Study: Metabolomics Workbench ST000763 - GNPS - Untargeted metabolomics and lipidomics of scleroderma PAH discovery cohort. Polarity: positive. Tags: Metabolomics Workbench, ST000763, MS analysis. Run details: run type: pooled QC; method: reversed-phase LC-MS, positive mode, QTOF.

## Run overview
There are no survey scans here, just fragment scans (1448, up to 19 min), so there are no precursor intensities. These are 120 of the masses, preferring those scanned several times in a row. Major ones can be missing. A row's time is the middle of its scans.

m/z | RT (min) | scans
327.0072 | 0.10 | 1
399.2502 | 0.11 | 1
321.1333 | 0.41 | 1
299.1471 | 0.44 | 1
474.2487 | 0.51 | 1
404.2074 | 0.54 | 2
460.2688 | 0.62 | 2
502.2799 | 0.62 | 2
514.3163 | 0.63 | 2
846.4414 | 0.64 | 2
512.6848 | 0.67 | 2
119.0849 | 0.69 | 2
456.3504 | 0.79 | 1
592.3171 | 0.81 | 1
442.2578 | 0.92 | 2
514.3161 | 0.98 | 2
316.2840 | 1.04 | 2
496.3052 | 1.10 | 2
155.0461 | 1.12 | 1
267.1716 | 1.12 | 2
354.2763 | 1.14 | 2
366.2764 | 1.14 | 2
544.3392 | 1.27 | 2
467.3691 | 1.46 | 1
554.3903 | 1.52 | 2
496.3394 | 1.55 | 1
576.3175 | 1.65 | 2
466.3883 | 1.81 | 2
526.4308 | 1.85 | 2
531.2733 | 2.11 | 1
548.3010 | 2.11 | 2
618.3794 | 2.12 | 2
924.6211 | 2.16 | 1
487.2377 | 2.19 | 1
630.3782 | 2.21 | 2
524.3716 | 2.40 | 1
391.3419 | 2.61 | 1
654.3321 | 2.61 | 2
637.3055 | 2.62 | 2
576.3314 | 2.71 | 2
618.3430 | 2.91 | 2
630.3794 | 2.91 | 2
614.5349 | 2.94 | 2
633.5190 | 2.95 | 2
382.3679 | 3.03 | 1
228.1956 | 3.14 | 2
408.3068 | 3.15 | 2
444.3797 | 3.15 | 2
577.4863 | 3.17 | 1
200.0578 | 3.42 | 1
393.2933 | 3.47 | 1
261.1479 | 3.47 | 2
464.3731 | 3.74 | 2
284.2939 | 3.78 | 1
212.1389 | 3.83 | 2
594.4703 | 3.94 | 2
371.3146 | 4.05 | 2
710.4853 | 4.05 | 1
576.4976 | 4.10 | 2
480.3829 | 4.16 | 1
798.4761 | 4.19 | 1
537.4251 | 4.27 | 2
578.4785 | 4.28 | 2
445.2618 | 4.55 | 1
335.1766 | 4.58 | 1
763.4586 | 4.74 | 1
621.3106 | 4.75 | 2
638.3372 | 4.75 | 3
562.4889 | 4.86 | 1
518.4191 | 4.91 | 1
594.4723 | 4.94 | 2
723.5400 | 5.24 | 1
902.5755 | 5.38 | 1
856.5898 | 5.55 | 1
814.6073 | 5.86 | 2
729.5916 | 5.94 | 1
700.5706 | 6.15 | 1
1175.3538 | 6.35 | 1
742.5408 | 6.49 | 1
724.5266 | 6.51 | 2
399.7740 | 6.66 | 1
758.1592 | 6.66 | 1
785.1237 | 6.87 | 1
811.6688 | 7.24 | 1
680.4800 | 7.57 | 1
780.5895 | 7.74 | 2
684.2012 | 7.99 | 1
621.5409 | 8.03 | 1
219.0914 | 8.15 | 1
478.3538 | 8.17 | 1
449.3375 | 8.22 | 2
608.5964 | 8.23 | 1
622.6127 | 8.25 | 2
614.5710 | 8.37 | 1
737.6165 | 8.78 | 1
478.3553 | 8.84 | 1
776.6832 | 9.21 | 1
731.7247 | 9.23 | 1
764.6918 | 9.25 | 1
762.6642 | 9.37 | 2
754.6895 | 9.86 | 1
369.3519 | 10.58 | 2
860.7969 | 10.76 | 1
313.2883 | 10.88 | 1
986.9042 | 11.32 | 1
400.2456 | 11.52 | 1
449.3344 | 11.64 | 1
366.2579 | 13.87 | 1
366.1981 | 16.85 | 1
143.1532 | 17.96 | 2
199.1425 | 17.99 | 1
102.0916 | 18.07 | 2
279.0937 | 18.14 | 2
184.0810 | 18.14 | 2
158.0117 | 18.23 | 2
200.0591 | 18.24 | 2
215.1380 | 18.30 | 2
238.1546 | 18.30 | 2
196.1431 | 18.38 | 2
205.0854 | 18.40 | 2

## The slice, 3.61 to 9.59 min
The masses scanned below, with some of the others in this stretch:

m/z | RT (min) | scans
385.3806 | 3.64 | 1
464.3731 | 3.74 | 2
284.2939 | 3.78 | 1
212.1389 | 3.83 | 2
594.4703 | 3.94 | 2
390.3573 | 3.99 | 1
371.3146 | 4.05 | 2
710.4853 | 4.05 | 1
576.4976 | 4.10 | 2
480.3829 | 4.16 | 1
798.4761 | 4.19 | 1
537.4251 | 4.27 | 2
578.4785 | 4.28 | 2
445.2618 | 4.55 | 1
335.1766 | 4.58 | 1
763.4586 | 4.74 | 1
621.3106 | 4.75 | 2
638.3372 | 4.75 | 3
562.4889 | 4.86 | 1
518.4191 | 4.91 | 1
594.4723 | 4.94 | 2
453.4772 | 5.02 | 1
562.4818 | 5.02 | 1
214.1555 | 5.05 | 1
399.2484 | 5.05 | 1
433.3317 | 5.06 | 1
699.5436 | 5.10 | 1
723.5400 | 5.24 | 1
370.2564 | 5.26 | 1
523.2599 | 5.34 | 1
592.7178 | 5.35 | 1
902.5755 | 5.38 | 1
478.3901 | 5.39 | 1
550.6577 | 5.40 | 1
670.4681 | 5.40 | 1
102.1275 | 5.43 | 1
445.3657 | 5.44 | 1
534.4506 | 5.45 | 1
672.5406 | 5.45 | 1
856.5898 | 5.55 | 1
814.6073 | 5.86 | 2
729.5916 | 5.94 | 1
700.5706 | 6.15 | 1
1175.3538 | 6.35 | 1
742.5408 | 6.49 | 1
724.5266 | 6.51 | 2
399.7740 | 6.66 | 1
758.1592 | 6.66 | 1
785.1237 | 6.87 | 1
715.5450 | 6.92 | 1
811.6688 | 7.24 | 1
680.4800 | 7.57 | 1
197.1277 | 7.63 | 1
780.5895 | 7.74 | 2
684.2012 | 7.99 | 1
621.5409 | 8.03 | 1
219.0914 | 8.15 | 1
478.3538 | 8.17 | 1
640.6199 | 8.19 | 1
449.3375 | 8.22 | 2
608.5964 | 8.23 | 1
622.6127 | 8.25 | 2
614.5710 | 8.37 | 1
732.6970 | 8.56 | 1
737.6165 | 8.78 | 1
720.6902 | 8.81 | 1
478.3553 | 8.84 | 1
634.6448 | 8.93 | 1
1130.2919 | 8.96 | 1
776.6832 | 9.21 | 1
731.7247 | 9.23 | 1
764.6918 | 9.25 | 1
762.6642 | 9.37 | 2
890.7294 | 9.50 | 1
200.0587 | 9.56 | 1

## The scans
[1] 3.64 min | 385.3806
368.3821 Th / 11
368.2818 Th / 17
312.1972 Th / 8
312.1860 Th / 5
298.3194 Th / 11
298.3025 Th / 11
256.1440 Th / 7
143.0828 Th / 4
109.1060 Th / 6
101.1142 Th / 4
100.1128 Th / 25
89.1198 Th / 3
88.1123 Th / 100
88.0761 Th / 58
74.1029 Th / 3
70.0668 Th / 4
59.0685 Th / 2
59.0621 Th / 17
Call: Low-mass fragments fit 100.1128 C6H14N+, 88.1123 C5H14N+, 88.0761 C4H10NO+. Formula candidates: C23H49N2O2+ 0.12.

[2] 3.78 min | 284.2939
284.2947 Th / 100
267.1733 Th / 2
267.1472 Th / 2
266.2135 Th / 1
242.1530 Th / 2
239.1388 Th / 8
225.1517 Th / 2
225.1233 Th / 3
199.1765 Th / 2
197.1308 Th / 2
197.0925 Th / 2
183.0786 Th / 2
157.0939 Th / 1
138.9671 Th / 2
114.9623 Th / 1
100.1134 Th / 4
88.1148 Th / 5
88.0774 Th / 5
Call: Tentative composition C18H38NO+.

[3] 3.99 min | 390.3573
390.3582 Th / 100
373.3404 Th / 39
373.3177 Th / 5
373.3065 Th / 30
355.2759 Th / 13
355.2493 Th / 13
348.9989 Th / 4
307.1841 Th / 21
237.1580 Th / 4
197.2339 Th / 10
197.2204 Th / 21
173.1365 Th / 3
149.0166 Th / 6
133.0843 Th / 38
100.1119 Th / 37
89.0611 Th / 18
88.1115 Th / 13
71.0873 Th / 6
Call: Low-mass fragments fit 100.1119 C6H14N+, 88.1115 C5H14N+.

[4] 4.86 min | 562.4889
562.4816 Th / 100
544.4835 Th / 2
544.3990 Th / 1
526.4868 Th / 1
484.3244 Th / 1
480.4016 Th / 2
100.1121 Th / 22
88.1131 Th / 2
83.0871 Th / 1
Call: Low-mass fragments fit 100.1121 C6H14N+, 88.1131 C5H14N+.

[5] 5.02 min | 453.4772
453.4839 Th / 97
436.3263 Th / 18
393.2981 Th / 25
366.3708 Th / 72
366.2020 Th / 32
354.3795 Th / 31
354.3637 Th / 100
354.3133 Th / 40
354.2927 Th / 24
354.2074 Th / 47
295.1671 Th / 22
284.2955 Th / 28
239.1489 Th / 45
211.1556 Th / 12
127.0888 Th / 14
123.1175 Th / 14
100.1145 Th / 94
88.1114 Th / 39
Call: Low-mass fragments fit 123.1175 C9H15+, 88.1114 C5H14N+.

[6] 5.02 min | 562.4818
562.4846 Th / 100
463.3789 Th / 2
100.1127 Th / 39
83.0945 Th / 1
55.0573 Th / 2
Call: Low-mass fragments fit 100.1127 C6H14N+. Formula candidates: C35H64NO4+ 0.65.

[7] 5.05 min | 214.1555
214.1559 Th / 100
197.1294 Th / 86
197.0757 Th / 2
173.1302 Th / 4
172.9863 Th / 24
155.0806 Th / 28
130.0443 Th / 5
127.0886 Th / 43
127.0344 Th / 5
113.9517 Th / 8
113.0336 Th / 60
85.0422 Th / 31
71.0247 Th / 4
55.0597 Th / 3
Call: Ion C10H20N3O2+, likely [M+H]+ of C10H19N3O2; structure open. This scan alone may not settle the call. (p = 0.76).
Peaks: 214.1559: precursor; 197.1294: C10H17N2O2+ loss of NH3; 155.0806: C7H11N2O2+ loss of C3H9N; 113.0336: C4H5N2O2+; 71.0247: C2H3N2O+

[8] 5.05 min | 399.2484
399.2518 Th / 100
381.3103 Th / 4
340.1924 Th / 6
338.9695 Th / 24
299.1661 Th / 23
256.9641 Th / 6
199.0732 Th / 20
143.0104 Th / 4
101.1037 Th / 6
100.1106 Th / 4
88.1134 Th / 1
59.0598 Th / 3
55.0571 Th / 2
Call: The ion is C18H40O7P+.

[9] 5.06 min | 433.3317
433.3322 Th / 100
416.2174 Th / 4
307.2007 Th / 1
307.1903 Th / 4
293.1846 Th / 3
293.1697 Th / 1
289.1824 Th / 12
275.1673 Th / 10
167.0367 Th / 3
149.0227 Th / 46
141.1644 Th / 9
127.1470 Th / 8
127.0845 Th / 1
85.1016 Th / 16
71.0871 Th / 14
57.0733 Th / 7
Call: The ion is C27H45O4+. This scan alone may not settle the call. (p = 0.96).
Peaks: 433.3322: precursor; 307.1903: C18H27O4+; 149.0227: C8H5O3+; 141.1644: C10H21+; 127.1470: C9H19+; 85.1016: C6H13+

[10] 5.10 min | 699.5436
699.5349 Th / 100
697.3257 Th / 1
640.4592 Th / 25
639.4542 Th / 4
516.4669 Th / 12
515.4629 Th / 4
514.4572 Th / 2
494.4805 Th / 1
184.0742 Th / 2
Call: Formula candidates: C39H76N2O6P+ 0.21.

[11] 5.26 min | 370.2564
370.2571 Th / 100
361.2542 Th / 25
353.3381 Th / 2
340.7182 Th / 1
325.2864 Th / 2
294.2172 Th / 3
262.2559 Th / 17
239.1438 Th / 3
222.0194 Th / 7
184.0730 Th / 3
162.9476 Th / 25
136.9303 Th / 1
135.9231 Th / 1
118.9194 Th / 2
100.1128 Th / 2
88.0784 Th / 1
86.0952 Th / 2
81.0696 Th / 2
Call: Low-mass fragments fit 100.1128 C6H14N+, 81.0696 C6H9+.

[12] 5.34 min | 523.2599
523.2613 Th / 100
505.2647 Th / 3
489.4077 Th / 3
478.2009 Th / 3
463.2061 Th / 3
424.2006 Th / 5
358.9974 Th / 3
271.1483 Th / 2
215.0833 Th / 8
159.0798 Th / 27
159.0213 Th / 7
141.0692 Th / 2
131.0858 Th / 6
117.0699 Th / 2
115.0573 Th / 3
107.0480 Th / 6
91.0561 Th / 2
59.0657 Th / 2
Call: Low-mass fragments fit 131.0858 C10H11+, 117.0699 C9H9+.

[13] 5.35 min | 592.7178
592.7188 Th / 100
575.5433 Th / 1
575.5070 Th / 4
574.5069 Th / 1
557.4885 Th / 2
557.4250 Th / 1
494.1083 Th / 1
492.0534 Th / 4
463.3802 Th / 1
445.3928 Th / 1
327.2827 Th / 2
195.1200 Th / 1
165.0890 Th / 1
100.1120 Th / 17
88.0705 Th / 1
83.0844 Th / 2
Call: Low-mass fragments fit 100.1120 C6H14N+, 83.0844 C6H11+.

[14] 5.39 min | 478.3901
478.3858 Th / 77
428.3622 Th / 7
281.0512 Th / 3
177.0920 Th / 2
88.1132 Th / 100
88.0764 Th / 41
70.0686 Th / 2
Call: Tentative composition C29H52NO4+. This scan alone may not settle the call.

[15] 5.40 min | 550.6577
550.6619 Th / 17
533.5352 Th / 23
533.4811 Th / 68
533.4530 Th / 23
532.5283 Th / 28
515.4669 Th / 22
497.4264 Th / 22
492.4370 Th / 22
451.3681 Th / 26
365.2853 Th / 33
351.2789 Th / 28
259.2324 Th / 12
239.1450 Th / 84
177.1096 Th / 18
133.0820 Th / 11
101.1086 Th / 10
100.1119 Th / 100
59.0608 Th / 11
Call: Low-mass fragments fit 100.1119 C6H14N+, 59.0608 C2H7N2+.

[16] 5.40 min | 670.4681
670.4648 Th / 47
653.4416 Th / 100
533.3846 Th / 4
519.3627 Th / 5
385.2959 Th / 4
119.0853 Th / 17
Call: Ion C40H64NO7+, likely [M+NH4]+ of C40H60O7; structure open. (p = 0.79).
Peaks: 670.4648: precursor; 653.4416: C40H61O7+ loss of NH3; 119.0853: C9H11+

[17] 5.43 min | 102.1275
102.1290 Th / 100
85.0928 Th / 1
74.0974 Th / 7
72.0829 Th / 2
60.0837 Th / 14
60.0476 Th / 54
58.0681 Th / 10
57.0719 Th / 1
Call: Ion C6H16N+, likely [M+H]+ of C6H15N; structure open.

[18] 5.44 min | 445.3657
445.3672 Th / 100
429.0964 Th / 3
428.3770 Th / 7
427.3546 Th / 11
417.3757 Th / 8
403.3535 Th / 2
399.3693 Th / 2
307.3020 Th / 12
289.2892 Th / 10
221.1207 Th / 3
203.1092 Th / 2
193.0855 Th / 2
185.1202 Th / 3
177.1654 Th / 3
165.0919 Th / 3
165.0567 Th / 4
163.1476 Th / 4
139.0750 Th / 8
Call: Tentative composition C29H49O3+. This scan alone may not settle the call.

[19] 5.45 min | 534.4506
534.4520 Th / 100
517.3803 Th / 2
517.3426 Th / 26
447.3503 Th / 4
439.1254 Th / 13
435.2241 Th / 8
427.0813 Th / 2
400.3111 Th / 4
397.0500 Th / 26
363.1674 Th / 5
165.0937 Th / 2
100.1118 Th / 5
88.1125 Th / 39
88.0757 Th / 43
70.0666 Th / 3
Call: Tentative composition C33H60NO4+. This scan alone may not settle the call. (p = 0.82).
Peaks: 534.4520: precursor; 100.1118: C6H14N+; 88.1125: C5H14N+; 88.0757: C4H10NO+

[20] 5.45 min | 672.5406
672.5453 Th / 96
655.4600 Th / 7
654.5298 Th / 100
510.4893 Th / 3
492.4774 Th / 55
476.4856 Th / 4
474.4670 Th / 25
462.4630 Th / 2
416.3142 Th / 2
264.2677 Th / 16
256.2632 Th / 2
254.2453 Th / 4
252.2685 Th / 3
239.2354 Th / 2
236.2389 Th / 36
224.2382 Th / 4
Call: Likely the lipid HexCer 32:1;O2 (C38H73NO8, [M+H]+). (p = 0.77).
Peaks: 672.5453: precursor; 654.5298: C38H72NO7+ loss of H2O; 492.4774: C32H62NO2+; 474.4670: C32H60NO+; 264.2677: C18H34N+

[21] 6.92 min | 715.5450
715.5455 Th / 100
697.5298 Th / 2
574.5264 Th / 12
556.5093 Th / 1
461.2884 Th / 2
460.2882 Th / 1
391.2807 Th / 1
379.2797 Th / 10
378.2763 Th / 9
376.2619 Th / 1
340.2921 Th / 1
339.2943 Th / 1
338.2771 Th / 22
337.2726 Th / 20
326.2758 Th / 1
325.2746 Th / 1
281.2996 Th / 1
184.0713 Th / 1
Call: Tentative composition C40H77NO7P+. What was isolated is the M+1 isotope of that ion. (p = 0.54)

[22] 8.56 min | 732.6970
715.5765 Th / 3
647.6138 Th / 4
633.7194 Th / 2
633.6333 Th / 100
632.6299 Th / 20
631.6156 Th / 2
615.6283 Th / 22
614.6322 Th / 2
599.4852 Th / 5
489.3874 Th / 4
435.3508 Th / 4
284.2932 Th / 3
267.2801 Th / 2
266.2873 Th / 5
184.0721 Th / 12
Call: Formula candidates: C46H90N3O3+ 0.43.

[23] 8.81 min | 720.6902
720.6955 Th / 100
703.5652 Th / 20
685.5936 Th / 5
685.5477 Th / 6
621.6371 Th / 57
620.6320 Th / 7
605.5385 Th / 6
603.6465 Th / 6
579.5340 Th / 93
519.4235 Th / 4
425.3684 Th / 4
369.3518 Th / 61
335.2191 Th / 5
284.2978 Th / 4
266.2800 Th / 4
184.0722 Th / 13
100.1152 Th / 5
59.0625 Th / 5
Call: Formula candidates: C46H90NO4+ 0.39.

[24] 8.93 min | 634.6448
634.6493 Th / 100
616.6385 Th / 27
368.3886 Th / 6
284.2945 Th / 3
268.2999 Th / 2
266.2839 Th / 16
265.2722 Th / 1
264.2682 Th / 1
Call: The ion is C42H84NO2+. (p = 1.00).
Peaks: 634.6493: precursor; 616.6385: C42H82NO+ loss of H2O; 368.3886: C24H50NO+; 284.2945: C18H38NO+; 268.2999: C18H38N+; 266.2839: C18H36N+

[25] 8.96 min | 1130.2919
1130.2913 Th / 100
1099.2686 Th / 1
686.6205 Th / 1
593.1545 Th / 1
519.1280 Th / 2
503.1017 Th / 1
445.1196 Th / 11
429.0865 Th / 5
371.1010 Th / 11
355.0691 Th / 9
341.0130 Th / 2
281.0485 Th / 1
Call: Likely siloxane background ion. (p = 0.95)

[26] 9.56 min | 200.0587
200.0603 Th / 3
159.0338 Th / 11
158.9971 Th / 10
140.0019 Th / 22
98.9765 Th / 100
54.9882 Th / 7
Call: Likely calcium adduct ion: CaC7H14NO3+. (p = 0.58)

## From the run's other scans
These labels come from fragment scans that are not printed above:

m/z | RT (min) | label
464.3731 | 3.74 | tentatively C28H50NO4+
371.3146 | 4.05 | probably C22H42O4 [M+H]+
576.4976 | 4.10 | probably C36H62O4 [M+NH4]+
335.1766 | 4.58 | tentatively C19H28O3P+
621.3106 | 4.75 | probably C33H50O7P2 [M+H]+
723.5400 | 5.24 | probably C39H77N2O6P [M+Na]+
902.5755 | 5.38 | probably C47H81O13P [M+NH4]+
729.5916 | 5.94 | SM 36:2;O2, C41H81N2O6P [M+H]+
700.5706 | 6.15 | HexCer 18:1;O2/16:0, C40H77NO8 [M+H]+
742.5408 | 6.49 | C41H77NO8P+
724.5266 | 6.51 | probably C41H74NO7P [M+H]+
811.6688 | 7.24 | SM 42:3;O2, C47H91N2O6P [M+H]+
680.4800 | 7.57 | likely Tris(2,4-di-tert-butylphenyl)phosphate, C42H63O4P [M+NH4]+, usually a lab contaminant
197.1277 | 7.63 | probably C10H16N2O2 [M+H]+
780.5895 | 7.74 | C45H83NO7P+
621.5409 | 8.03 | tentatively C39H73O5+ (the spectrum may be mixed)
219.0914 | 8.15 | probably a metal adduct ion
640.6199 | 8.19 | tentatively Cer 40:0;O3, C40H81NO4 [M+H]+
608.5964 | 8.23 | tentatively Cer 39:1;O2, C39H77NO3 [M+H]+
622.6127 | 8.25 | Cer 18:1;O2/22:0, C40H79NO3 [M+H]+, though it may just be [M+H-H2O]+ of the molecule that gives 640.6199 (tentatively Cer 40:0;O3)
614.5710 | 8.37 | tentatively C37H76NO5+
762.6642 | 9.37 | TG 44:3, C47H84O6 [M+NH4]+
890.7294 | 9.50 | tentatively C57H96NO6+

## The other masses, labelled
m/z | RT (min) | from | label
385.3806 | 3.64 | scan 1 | not assigned
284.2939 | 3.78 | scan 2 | tentatively C18H38NO+
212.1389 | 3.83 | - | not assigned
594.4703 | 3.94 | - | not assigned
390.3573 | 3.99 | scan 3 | not assigned
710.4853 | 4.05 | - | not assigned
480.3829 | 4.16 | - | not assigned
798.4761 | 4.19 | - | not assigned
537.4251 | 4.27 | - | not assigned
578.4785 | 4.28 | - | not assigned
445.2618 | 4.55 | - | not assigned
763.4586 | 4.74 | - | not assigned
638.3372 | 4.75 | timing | probably [M+NH4]+ of the molecule that gives 621.3106 (C33H50O7P2)
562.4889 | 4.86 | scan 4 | not assigned
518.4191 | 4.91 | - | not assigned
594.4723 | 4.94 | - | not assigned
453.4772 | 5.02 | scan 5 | not assigned
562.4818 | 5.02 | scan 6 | not assigned
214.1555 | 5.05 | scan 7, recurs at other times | probably C10H19N3O2 [M+H]+ (perhaps background, or a peak's tail)
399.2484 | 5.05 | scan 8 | probably C18H40O7P+
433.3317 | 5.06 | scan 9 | probably C27H45O4+
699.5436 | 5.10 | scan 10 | not assigned
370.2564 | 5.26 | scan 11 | not assigned
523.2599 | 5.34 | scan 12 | not assigned
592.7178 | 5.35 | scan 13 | not assigned
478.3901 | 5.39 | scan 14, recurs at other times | tentatively C29H52NO4+ (perhaps background, or a peak's tail)
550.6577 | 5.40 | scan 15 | not assigned
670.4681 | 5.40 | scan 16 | probably C40H60O7 [M+NH4]+
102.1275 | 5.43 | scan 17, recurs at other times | probably C6H15N [M+H]+ (perhaps background, or a peak's tail)
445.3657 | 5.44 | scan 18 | tentatively C29H49O3+
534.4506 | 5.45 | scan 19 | tentatively C33H60NO4+
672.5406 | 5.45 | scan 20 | likely HexCer 32:1;O2, C38H73NO8 [M+H]+
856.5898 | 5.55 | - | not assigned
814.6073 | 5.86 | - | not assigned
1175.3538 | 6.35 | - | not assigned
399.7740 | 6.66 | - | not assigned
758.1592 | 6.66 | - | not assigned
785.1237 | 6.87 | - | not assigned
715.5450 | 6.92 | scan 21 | perhaps an isotope peak of C40H77NO7P+
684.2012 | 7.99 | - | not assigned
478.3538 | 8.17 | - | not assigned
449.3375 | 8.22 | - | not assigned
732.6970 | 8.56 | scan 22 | not assigned
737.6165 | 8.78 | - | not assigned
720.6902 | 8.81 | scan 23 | not assigned
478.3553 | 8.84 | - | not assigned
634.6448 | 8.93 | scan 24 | C42H84NO2+
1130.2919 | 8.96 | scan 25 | probably a siloxane background ion
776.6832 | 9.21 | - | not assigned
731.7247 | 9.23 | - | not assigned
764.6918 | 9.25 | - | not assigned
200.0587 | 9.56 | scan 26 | probably a calcium adduct ion

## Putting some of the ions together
- At 4.75 min, 2 masses probably come from one molecule, C33H50O7P2: 621.3106 [M+H]+ and 638.3372 [M+NH4]+.